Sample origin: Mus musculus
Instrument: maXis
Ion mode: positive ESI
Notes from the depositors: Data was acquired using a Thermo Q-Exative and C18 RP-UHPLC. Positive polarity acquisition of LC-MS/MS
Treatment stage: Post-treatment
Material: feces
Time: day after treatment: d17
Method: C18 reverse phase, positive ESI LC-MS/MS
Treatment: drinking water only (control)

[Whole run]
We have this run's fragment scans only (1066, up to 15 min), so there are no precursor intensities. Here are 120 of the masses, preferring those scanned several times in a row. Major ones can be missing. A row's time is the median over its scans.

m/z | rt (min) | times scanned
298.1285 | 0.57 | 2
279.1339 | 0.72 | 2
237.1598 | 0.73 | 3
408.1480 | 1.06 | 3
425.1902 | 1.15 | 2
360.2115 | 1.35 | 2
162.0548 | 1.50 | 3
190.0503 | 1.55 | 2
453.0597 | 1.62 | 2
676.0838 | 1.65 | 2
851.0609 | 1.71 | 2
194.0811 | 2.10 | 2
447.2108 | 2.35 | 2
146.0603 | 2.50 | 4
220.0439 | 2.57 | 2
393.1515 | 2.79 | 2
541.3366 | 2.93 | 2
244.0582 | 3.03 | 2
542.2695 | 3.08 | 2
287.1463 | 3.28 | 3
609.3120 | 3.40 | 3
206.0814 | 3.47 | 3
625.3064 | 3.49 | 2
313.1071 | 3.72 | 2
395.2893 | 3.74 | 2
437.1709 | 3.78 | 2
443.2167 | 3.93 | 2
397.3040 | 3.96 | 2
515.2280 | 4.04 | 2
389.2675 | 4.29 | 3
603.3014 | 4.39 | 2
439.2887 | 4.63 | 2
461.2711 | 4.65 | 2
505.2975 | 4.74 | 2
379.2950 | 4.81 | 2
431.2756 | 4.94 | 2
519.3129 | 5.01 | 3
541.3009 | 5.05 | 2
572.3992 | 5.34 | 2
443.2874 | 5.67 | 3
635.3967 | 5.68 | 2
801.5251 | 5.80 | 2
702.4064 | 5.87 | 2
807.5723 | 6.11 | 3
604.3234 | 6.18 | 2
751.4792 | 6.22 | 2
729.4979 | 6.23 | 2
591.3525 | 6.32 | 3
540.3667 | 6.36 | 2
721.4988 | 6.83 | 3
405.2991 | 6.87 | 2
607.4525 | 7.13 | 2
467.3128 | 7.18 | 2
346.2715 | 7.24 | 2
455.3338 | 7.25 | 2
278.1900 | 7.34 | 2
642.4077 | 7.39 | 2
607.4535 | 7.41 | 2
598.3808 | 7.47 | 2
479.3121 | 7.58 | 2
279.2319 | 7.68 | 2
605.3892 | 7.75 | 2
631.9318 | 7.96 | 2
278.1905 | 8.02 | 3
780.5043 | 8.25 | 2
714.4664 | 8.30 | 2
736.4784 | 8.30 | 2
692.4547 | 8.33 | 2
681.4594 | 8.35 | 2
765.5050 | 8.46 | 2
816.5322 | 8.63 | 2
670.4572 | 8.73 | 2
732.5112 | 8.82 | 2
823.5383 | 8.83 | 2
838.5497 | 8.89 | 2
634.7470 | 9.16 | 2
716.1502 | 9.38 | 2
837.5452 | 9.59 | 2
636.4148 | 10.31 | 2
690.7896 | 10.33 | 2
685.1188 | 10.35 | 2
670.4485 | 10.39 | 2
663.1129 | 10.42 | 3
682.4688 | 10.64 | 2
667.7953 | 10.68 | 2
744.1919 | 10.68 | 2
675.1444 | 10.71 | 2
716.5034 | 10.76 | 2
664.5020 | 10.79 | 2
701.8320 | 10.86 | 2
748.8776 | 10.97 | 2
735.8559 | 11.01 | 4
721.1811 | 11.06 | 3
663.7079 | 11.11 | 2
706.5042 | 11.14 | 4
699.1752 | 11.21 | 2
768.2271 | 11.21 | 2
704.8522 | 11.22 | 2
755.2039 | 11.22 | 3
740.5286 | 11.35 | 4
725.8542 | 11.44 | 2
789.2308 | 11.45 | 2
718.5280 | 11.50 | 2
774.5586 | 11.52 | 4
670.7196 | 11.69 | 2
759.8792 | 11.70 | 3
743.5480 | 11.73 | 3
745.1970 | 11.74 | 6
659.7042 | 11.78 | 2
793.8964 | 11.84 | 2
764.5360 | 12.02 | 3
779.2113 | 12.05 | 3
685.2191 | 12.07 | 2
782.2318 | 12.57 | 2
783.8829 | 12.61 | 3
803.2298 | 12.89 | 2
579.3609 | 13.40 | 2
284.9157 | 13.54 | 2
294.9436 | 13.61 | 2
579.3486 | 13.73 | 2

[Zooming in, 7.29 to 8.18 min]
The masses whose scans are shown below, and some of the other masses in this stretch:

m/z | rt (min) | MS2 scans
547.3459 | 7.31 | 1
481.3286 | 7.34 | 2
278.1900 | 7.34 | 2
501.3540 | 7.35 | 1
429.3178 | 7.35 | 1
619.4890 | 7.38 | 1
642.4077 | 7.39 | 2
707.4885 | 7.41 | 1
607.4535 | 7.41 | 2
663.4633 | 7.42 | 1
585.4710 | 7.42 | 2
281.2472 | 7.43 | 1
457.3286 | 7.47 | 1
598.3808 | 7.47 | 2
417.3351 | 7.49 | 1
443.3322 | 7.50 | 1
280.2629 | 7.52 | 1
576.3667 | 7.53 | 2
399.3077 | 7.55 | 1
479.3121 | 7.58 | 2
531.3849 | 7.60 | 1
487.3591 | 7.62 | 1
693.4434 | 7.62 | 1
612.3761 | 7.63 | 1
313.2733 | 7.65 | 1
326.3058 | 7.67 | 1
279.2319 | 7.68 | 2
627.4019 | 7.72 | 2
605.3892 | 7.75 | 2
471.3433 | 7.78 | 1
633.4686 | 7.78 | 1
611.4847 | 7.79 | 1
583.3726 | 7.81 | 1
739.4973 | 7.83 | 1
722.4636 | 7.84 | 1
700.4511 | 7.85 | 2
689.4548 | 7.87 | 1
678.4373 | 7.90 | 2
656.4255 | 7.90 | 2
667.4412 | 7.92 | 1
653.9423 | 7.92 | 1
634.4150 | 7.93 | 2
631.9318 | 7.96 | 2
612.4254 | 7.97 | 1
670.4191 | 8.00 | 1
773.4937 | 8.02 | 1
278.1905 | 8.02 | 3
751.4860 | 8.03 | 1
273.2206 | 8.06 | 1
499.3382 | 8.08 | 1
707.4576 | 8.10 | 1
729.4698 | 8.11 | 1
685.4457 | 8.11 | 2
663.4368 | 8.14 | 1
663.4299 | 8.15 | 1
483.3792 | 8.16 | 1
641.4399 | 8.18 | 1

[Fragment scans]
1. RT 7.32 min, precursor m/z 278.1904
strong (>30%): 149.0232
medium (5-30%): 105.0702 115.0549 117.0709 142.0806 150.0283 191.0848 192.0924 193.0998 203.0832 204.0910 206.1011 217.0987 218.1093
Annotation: The ion is C20H24N+. Some main peaks are unassigned, so the spectrum may be mixed.

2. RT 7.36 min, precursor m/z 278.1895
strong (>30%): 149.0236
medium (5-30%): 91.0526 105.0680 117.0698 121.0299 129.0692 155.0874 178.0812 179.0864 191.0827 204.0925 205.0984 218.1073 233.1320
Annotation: The ion is C20H24N+. Some main peaks are unassigned, so the spectrum may be mixed.

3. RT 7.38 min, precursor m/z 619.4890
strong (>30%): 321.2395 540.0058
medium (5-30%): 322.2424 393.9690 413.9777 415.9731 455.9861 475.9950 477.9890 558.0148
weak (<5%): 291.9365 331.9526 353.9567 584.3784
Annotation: The ion is C36H68NaO6+.

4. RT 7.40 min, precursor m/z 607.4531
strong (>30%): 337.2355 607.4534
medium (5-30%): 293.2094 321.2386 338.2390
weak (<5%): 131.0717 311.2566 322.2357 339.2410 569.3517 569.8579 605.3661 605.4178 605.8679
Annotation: Tentative composition C34H64NaO7+.
Peaks:
- 321.2386 C18H34NaO3+
- 607.4534 C34H64NaO7+ precursor

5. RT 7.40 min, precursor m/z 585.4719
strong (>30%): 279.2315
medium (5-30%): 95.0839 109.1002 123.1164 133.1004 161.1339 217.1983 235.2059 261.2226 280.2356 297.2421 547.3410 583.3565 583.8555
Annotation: Tentative composition C34H65O7+.
Peaks:
- 109.1002 C8H13+
- 123.1164 C9H15+
- 133.1004 C10H13+
- 235.2059 C16H27O+
- 261.2226 C18H29O+
- 279.2315 C18H31O2+
- 297.2421 C18H33O3+

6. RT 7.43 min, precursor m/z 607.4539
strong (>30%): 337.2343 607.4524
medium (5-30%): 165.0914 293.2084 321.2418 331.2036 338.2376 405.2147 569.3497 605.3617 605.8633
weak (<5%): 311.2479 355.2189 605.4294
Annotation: Tentative composition C34H64NaO7+.
Peaks:
- 165.0914 C10H13O2+
- 607.4524 C34H64NaO7+ precursor

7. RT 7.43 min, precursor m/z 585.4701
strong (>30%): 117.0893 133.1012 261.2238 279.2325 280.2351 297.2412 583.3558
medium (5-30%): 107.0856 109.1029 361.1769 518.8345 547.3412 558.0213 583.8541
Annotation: Tentative composition C34H65O7+.

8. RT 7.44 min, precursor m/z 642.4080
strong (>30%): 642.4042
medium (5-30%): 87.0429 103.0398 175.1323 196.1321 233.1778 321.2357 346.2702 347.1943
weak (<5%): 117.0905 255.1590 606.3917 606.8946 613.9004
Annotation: Fragments with one fitting formula: 87.0429 C4H7O2+. No formula scored well. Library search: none.

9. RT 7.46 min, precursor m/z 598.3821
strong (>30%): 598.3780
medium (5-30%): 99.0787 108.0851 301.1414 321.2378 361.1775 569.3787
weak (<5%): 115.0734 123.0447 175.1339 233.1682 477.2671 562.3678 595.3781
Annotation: Fragments with one fitting formula: 123.0447 C7H7O2+. No formula scored well. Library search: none.

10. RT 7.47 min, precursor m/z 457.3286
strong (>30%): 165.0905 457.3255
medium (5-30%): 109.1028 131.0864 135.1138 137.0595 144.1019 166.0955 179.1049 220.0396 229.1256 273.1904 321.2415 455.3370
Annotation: Fragments with one fitting formula: 131.0864 C10H11+. No formula scored well. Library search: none.

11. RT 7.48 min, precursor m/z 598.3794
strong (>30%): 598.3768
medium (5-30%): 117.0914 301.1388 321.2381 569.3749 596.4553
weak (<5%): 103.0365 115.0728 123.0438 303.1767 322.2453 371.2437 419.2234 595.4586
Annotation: Fragments with one fitting formula: 117.0914 C6H13O2+. No formula scored well. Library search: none.

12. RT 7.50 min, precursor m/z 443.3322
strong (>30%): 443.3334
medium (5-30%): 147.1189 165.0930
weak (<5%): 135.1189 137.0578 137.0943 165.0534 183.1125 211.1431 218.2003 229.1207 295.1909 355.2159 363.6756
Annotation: No formula scored well. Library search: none.

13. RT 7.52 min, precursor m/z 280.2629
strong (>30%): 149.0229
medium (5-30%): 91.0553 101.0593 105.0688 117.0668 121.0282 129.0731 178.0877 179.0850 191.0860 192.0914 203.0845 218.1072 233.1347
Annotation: Tentative composition C18H34NO+. Some main peaks are unassigned, so the spectrum may be mixed.

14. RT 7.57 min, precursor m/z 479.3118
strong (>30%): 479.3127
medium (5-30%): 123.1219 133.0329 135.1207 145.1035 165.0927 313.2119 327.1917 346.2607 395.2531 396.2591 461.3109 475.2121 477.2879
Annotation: Tentative composition C29H44NaO4+. This scan alone may not settle the call.

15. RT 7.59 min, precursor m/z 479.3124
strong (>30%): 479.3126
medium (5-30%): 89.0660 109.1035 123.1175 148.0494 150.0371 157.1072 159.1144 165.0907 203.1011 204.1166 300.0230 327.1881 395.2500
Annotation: Tentative composition C29H44NaO4+. This scan alone may not settle the call.

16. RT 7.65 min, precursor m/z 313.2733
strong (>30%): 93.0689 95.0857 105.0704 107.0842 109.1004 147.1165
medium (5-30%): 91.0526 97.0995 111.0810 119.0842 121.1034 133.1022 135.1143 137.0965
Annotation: C19H37O3+; most likely C19H36O3 as [M+H]+. No structure assigned.
Peaks:
- 93.0689 C7H9+
- 95.0857 C7H11+
- 105.0704 C8H9+
- 107.0842 C8H11+
- 109.1004 C8H13+
- 111.0810 C7H11O+
- 119.0842 C9H11+
- 137.0965 C9H13O+
- 147.1165 C11H15+

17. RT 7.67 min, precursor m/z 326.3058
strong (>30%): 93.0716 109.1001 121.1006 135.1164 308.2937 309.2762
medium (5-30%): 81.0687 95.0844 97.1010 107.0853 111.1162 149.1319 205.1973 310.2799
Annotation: A weak lead: NAE 18:1, C20H39NO2, [M+H]+.
Peaks:
- 81.0687 C6H9+
- 95.0844 C7H11+
- 97.1010 C7H13+
- 107.0853 C8H11+
- 109.1001 C8H13+
- 111.1162 C8H15+
- 121.1006 C9H13+
- 135.1164 C10H15+
- 149.1319 C11H17+
- 308.2937 C20H38NO+ (loss of H2O)
- 309.2762 C20H37O2+ (loss of NH3)

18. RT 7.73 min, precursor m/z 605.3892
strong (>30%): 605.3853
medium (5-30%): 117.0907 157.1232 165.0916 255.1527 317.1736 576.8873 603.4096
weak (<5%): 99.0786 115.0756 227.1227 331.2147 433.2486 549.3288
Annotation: Neutral losses: C4H8 to 549.3288. No formula scored well. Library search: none.

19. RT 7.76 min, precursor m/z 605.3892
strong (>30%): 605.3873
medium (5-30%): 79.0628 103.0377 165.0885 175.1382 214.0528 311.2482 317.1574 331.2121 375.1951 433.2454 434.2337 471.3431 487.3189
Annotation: Fragments with one fitting formula: 103.0377 C4H7O3+. No formula scored well. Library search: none.

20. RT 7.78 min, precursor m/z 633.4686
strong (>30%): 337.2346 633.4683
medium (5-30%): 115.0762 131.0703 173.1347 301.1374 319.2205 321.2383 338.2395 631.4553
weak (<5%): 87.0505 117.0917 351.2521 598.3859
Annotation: Tentative composition C36H66NaO7+. This scan alone may not settle the call.
Peaks:
- 115.0762 C6H11O2+
- 117.0917 C6H13O2+
- 131.0703 C6H11O3+
- 321.2383 C18H34NaO3+
- 633.4683 C36H66NaO7+ precursor

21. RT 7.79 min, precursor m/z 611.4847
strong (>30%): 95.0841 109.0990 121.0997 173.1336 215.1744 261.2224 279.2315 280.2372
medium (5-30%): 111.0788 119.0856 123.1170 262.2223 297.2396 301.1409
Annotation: Fragments with one fitting formula: 123.1170 C9H15+, 119.0856 C9H11+. No formula scored well. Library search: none.

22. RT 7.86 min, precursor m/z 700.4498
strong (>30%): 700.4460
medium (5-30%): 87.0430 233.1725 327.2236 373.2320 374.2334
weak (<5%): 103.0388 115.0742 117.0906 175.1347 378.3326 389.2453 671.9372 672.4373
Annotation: Fragments with one fitting formula: 103.0388 C4H7O3+, 87.0430 C4H7O2+. No formula scored well. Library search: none.

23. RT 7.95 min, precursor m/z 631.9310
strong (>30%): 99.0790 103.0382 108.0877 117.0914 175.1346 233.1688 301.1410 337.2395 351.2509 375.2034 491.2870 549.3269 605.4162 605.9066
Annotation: Fragments with one fitting formula: 117.0914 C6H13O2+, 103.0382 C4H7O3+. No formula scored well. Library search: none.

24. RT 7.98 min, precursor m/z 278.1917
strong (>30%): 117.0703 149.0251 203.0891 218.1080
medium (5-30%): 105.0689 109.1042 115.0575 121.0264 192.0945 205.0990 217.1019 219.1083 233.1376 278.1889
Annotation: Tentative composition C20H24N+. Some main peaks are unassigned, so the spectrum may be mixed.

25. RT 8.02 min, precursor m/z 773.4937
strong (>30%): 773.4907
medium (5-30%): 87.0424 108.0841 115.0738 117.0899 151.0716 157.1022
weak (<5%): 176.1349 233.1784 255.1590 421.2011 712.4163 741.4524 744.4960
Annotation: No formula scored well. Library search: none.

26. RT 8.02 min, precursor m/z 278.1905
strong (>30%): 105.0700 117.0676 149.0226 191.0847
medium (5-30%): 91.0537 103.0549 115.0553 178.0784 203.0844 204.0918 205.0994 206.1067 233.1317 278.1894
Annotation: The ion is C20H24N+. Likely class: Dibenzocycloheptenes.
Peaks:
- 91.0537 C7H7+
- 103.0549 C8H7+
- 105.0700 C8H9+
- 191.0847 C15H11+ (loss of C5H13N)
- 205.0994 C16H13+ (loss of C4H11N)
- 233.1317 C18H17+ (loss of C2H7N)
- 278.1894 C20H24N+ precursor

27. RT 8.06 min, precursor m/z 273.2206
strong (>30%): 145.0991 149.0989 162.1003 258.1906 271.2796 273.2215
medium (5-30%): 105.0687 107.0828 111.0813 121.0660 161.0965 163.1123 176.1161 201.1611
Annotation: The ion is C19H29O+. Some main peaks are unassigned, so the spectrum may be mixed.

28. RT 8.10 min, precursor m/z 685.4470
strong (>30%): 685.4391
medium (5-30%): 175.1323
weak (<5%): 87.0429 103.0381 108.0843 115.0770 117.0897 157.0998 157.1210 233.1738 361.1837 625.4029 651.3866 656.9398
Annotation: Fragments with one fitting formula: 103.0381 C4H7O3+, 87.0429 C4H7O2+. No formula scored well. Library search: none.

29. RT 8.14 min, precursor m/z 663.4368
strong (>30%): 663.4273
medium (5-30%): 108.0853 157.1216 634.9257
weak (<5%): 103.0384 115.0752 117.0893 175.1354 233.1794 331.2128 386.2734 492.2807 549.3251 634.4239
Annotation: Fragments with one fitting formula: 103.0384 C4H7O3+. No formula scored well. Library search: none.

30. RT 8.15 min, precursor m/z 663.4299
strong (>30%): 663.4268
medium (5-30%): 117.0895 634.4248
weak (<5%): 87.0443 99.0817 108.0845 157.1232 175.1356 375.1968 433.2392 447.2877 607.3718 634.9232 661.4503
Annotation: Fragments with one fitting formula: 87.0443 C4H7O2+. No formula scored well. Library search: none.

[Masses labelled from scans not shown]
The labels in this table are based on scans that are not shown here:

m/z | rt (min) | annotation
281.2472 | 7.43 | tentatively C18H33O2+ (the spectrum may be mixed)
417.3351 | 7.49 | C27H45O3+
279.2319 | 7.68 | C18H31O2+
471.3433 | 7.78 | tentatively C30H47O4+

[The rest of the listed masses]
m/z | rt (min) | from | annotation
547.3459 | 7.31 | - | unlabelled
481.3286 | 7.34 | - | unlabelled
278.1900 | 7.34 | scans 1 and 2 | probably C20H24N+ (the spectrum may be mixed)
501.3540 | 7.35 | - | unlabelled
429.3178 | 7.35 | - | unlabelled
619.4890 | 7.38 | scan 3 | probably C36H68NaO6+
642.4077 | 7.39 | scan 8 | unlabelled
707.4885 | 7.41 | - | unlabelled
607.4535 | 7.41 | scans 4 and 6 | tentatively C34H64NaO7+
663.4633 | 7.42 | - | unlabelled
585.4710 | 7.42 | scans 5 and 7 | tentatively C34H65O7+
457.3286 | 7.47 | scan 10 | unlabelled
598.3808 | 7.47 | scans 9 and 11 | unlabelled
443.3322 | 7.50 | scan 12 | unlabelled
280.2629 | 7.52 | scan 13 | tentatively C18H34NO+ (the spectrum may be mixed)
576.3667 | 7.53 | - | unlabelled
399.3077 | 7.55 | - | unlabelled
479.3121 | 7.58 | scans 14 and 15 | tentatively C29H44NaO4+
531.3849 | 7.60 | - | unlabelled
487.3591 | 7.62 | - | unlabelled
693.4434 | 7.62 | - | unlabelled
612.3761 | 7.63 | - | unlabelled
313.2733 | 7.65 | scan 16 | probably C19H36O3 [M+H]+
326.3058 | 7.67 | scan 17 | tentatively NAE 18:1, C20H39NO2 [M+H]+
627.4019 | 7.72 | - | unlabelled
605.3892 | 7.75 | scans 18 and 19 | unlabelled
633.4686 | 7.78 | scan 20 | tentatively C36H66NaO7+
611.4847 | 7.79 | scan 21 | unlabelled
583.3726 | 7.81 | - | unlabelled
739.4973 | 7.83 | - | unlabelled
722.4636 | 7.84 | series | probably a PEG-type polymer or detergent, one of a series with steps of C2H4O
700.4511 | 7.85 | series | probably a PEG-type polymer or detergent, one of a series with steps of C2H4O
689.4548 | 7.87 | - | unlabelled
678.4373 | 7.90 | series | probably a PEG-type polymer or detergent, one of a series with steps of C2H4O
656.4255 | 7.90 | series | probably a PEG-type polymer or detergent, one of a series with steps of C2H4O
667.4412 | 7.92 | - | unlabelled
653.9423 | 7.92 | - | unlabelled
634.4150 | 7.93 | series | probably a PEG-type polymer or detergent, one of a series with steps of C2H4O
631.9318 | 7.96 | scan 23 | unlabelled
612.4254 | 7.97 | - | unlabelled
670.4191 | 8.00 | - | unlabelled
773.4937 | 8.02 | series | probably a PEG-type polymer or detergent, one of a series with steps of C2H4O
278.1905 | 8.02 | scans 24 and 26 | tentatively C20H24N+ (the spectrum may be mixed)
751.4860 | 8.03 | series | probably a PEG-type polymer or detergent, one of a series with steps of C2H4O
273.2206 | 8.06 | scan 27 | probably C19H29O+ (the spectrum may be mixed)
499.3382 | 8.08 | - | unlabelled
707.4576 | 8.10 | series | probably a PEG-type polymer or detergent, one of a series with steps of C2H4O
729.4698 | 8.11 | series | probably a PEG-type polymer or detergent, one of a series with steps of C2H4O
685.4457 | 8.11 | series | probably a PEG-type polymer or detergent, one of a series with steps of C2H4O
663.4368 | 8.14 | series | probably a PEG-type polymer or detergent, one of a series with steps of C2H4O
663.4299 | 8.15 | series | probably a PEG-type polymer or detergent, one of a series with steps of C2H4O
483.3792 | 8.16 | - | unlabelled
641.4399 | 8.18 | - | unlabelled